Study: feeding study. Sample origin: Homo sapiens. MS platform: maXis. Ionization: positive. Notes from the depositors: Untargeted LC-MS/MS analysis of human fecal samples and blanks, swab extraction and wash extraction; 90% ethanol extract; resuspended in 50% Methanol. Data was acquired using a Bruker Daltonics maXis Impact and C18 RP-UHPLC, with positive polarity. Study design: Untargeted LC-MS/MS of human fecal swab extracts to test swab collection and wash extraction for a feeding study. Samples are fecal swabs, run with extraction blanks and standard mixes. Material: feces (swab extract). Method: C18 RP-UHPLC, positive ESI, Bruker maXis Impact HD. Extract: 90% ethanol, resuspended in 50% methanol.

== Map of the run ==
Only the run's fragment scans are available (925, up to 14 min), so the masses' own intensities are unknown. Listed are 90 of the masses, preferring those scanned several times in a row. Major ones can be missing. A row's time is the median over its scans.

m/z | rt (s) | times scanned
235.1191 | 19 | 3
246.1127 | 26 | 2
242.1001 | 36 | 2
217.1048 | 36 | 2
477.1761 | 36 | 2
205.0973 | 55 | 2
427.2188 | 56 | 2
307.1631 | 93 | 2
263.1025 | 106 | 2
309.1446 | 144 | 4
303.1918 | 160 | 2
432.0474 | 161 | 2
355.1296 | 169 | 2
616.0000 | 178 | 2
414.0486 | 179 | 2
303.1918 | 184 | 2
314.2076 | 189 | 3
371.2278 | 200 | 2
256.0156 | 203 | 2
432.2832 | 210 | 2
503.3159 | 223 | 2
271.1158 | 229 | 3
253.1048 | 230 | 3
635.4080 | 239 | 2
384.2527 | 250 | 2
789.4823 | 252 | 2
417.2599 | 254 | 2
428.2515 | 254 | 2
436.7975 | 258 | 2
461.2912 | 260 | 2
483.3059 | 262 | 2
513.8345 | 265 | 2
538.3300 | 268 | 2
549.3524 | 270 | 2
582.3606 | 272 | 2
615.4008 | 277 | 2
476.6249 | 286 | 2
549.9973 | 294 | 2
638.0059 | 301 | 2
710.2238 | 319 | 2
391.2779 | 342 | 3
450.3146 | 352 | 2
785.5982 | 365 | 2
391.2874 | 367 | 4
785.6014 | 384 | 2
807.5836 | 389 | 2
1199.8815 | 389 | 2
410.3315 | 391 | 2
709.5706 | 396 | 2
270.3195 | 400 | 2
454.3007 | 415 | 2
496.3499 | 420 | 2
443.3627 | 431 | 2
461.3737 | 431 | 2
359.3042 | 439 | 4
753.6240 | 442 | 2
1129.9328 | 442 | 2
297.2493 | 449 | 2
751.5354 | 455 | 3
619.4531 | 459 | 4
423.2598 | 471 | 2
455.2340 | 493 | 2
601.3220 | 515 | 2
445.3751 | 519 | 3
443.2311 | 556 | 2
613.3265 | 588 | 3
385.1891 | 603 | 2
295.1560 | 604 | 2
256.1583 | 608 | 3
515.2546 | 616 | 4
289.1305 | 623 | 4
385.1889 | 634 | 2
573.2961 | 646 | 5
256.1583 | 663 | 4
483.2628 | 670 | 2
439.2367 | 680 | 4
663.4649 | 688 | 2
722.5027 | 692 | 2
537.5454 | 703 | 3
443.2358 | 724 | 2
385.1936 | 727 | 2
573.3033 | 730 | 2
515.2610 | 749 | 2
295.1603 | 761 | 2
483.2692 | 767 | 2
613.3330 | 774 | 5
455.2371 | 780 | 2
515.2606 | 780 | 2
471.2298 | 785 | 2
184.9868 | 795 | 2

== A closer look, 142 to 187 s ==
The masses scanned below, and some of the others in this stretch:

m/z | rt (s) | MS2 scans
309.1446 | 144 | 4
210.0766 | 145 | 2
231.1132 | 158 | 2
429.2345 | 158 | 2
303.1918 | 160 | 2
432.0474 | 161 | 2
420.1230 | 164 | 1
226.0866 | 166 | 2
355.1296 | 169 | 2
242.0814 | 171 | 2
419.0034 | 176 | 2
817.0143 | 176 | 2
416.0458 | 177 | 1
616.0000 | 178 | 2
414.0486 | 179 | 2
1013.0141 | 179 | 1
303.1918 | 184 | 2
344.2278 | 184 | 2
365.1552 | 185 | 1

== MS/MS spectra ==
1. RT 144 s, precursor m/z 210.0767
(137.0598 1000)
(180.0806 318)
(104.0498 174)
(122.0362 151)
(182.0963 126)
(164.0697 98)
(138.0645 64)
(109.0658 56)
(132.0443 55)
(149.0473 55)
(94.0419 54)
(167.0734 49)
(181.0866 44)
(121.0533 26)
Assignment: Likely formula C10H11NO4 ([M+H]+, ion C10H12NO4+).
Chance of each structure for C10H11NO4 [M+H]+: COc1cc(CC(=N)C(=O)O)ccc1O (in silico) (0.05); 5-(4-hydroxy-3-methoxyphenyl)-1,3-oxazolidin-2-one, COc1cc(C2CNC(=O)O2)ccc1O (0.04); 2-[(2-hydroxy-3-methoxyphenyl)methylideneamino]acetic acid, COc1cccc(C=NCC(=O)O)c1O (0.04); 5-(3-hydroxy-4-methoxyphenyl)-1,3-oxazolidin-2-one, COc1ccc(C2CNC(=O)O2)cc1O (0.03); something else (0.84)

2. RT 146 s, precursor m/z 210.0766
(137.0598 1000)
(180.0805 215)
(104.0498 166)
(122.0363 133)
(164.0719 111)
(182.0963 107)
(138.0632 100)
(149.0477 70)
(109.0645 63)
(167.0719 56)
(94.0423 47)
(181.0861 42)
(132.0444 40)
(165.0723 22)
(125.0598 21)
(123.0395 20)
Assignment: Ion formula C10H12NO4+; adduct and structure open.

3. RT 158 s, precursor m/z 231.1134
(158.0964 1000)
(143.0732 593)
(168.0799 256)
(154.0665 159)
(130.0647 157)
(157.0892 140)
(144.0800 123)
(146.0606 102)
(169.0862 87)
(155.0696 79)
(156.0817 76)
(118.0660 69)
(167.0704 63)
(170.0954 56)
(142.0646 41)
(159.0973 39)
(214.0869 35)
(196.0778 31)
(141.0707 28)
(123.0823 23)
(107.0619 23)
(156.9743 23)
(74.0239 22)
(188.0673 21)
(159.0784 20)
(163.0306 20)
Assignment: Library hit: Tetrahydroharman-3-carboxylic acid; C13H14N2O2; [M+H]+; O=C(O)C1Cc2c([nH]c3ccccc23)C(C)N1. No standard was run, so an isomer is possible. (Alkaloids and derivatives / Harmala alkaloids)

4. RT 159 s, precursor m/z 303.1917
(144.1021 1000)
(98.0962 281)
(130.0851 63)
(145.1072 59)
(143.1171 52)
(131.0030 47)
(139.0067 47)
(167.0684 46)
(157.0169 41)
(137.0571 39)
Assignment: Assigned product ions: 144.1021 C7H14NO2+, 143.1171 C7H15N2O+, 98.0962 C6H12N+. Likely formula C14H26N2O5 ([M+H]+, ion C14H27N2O5+). Class: Carboxylic acids and derivatives.

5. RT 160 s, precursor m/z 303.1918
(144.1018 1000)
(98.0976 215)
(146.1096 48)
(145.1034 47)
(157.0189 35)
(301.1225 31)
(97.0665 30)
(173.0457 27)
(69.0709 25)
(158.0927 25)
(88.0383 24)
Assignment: Likely formula C14H26N2O5 ([M+H]+, ion C14H27N2O5+). Class: Carboxylic acids and derivatives.

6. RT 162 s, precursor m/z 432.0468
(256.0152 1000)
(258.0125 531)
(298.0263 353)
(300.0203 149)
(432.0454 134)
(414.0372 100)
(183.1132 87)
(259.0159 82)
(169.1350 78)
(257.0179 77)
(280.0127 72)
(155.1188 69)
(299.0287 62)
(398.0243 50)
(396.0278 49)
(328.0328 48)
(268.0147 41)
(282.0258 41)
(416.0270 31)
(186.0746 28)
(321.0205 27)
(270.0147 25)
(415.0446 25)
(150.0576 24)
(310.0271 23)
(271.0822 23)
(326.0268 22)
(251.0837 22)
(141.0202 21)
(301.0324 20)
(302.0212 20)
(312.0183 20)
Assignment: Neutral losses: C6H8O6 to 256.0152. Tentatively Nc1nnc(-c2cccc(Cl)c2Cl)c(NC2OC(C(=O)O)C(O)C(O)C2O)n1 (C15H15Cl2N5O6, [M+H]+). Class: Benzene and substituted derivatives.
Chance of each structure for C15H15Cl2N5O6 [M+H]+: Nc1nnc(-c2cccc(Cl)c2Cl)c(NC2OC(C(=O)O)C(O)C(O)C2O)n1 (0.67); Nc1nc(NC2OC(C(=O)O)C(O)C(O)C2O)nnc1-c1cccc(Cl)c1Cl (0.06); something else (0.27)

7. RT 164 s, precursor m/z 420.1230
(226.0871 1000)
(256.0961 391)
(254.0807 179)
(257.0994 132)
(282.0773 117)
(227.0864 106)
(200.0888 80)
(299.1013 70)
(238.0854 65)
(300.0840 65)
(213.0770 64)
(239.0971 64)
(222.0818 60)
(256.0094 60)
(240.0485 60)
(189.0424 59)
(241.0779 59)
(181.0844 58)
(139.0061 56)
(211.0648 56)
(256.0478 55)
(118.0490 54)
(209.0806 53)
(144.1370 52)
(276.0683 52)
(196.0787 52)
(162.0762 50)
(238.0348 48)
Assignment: By mass alone: 118.0490 C4H8NO3+. Tentative formulas, best first: C19H22N3O6S+, score 0.45. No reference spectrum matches.

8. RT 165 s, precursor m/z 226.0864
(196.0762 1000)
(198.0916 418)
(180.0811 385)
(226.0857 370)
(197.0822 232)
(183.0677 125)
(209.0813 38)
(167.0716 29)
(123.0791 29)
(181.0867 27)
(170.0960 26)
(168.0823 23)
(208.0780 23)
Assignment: Ion formula C14H12NO2+; adduct and structure open.

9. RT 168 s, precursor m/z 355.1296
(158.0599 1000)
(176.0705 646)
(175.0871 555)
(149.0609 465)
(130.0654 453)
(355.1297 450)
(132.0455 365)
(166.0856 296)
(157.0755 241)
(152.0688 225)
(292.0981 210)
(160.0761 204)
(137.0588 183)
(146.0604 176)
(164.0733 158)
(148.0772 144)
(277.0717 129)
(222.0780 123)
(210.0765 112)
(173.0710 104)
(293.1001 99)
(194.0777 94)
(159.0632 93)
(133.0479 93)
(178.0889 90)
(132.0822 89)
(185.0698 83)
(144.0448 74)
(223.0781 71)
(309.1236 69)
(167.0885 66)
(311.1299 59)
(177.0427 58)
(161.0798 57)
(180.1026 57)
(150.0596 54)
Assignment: Likely formula C19H18N2O5 ([M+H]+, ion C19H19N2O5+).

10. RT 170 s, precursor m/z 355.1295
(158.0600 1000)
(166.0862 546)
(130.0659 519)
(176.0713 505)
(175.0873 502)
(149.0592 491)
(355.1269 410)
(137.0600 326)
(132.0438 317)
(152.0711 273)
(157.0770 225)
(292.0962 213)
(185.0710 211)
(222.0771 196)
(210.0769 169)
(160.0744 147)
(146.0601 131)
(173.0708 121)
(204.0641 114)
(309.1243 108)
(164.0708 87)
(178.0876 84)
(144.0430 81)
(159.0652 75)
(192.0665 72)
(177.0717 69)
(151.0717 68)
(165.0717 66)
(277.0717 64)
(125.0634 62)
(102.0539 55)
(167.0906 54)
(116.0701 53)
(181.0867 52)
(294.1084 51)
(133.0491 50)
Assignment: Fragments: 166.0862 C9H12NO2+, 158.0600 C10H8NO+, 130.0659 C9H8N+. Likely formula C19H18N2O5 ([M+H]+, ion C19H19N2O5+).

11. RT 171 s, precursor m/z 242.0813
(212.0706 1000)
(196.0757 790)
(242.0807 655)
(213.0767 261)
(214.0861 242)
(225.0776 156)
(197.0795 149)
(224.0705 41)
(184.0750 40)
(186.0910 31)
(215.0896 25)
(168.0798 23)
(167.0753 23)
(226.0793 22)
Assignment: Likely formula C14H11NO3 ([M+H]+, ion C14H12NO3+).

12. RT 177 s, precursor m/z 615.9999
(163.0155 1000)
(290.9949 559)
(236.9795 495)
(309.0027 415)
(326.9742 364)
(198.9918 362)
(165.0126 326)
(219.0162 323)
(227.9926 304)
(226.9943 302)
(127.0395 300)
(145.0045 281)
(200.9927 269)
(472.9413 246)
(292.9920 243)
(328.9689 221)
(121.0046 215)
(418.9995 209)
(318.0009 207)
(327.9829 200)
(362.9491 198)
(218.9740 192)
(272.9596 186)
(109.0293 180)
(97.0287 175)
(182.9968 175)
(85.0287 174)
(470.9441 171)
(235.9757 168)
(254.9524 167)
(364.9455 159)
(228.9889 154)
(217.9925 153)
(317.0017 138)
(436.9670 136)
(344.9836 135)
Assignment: By mass alone: 109.0293 C6H5O2+, 85.0287 C4H5O2+. No formula scored well. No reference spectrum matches.

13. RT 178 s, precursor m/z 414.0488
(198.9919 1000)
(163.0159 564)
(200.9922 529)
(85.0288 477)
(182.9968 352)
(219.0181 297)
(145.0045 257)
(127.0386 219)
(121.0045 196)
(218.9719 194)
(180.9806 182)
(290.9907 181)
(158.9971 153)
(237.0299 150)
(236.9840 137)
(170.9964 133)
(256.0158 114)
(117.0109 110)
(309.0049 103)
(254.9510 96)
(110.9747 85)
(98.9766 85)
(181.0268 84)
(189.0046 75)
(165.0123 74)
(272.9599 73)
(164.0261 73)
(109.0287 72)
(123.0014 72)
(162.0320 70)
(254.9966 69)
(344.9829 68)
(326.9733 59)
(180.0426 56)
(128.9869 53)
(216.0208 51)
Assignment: Likely Sucralose, OCC1OC(OC2(CCl)OC(CCl)C(O)C2O)C(O)C(O)C1Cl or a close isomer (C12H19Cl3O8, [M+NH4]+). Class: Organooxygen compounds.
Chance of each structure for C12H19Cl3O8 [M+NH4]+: Sucralose, OCC1OC(OC2(CCl)OC(CCl)C(O)C2O)C(O)C(O)C1Cl (0.19); OCC1OC(CCl)(OC2OC(CCl)C(Cl)C(O)C2O)C(O)C1O (0.15); OCC1(OC2OC(CCl)C(Cl)C(O)C2O)OC(CCl)C(O)C1O (0.15); OC1C(CCl)OC(OC2(CCl)OC(CCl)C(O)C2O)C(O)C1O (0.10); CC1(OC2OC(CO)C(Cl)C(O)C2O)OC(C(Cl)Cl)C(O)C1O (0.08); something else (0.33)

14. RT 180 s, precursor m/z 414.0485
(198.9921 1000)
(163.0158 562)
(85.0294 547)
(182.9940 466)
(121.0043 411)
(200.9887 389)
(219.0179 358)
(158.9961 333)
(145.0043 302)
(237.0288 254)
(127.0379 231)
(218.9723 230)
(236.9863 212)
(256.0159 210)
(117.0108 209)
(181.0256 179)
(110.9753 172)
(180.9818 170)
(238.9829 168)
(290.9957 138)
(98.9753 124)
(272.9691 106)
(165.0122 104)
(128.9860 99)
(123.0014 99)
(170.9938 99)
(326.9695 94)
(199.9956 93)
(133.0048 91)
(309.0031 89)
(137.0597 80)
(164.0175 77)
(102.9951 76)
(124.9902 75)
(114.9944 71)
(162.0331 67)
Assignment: Likely Sucralose, OCC1OC(OC2(CCl)OC(CCl)C(O)C2O)C(O)C(O)C1Cl or a close isomer (C12H19Cl3O8, [M+NH4]+). Class: Organooxygen compounds.
Chance of each structure for C12H19Cl3O8 [M+NH4]+: Sucralose, OCC1OC(OC2(CCl)OC(CCl)C(O)C2O)C(O)C(O)C1Cl (0.19); OCC1OC(CCl)(OC2OC(CCl)C(Cl)C(O)C2O)C(O)C1O (0.15); OCC1(OC2OC(CCl)C(Cl)C(O)C2O)OC(CCl)C(O)C1O (0.15); OC1C(CCl)OC(OC2(CCl)OC(CCl)C(O)C2O)C(O)C1O (0.10); CC1(OC2OC(CO)C(Cl)C(O)C2O)OC(C(Cl)Cl)C(O)C1O (0.08); something else (0.33)

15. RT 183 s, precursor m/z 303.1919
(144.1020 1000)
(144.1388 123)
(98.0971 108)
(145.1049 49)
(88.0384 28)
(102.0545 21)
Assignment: Assigned ions: 144.1388 C8H18NO+, 144.1020 C7H14NO2+. Likely formula C14H26N2O5 ([M+H]+, ion C14H27N2O5+). Class: Carboxylic acids and derivatives.

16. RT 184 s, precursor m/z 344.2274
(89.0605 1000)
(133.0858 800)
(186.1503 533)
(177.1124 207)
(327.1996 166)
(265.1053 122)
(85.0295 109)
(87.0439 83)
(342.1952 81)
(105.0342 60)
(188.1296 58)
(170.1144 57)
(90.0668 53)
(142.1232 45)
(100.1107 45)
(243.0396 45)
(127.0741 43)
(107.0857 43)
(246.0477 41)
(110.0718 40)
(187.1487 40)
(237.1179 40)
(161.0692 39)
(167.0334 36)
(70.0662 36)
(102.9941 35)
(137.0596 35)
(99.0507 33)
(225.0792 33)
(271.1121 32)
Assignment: Assigned product ions: 186.1503 C10H20NO2+, 177.1124 C8H17O4+, 133.0858 C6H13O3+, 89.0605 C4H9O2+, 87.0439 C4H7O2+, 85.0295 C4H5O2+. Ion formula C14H34NO8+; adduct and structure open. Class: Organooxygen compounds.

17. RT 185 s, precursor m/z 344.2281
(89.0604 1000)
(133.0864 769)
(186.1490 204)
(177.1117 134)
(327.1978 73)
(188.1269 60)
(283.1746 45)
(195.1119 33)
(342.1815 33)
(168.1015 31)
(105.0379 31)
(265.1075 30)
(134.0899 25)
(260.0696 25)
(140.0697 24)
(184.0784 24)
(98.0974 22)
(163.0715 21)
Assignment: Assigned product ions: 133.0864 C6H13O3+, 89.0604 C4H9O2+. Ion formula C14H34NO8+; adduct and structure open. Class: Organooxygen compounds.

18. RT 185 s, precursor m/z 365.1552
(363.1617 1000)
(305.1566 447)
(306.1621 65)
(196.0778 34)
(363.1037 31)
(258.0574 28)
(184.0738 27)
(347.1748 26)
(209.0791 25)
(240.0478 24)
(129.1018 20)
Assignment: Best ion formula, uncertain: C14H30KO8+. Another ion of the same compound would help confirm this. Some main peaks are unassigned, so the spectrum may be mixed.

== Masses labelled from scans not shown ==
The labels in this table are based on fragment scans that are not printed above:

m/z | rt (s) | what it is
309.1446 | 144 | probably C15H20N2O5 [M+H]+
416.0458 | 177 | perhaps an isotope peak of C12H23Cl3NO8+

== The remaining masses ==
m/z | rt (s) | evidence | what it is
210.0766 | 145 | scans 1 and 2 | probably C10H11NO4 [M+H]+
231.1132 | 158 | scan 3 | putatively Tetrahydroharman-3-carboxylic acid, C13H14N2O2 [M+H]+
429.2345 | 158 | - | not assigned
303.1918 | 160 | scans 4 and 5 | probably C14H26N2O5 [M+H]+
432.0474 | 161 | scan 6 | tentatively Nc1nnc(-c2cccc(Cl)c2Cl)c(NC2OC(C(=O)O)C(O)C(O)C2O)n1, C15H15Cl2N5O6 [M+H]+
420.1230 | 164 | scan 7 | not assigned
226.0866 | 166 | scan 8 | C14H12NO2+
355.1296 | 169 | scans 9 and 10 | probably C19H18N2O5 [M+H]+
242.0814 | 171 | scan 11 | probably C14H11NO3 [M+H]+
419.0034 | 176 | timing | probably [M+Na]+ of the molecule that gives 414.0486 (likely Sucralose or an isomer)
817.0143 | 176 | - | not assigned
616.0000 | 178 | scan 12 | not assigned
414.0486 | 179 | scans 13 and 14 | likely Sucralose or an isomer, C12H19Cl3O8 [M+NH4]+
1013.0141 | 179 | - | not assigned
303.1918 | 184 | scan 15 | probably C14H26N2O5 [M+H]+
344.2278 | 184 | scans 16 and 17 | C14H34NO8+
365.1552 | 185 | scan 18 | tentatively C14H30KO8+ (the spectrum may be mixed)

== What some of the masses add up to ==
- At 179 s, 2 masses probably come from one molecule, likely Sucralose or an isomer (C12H19Cl3O8): 414.0486 [M+NH4]+ and 419.0034 [M+Na]+.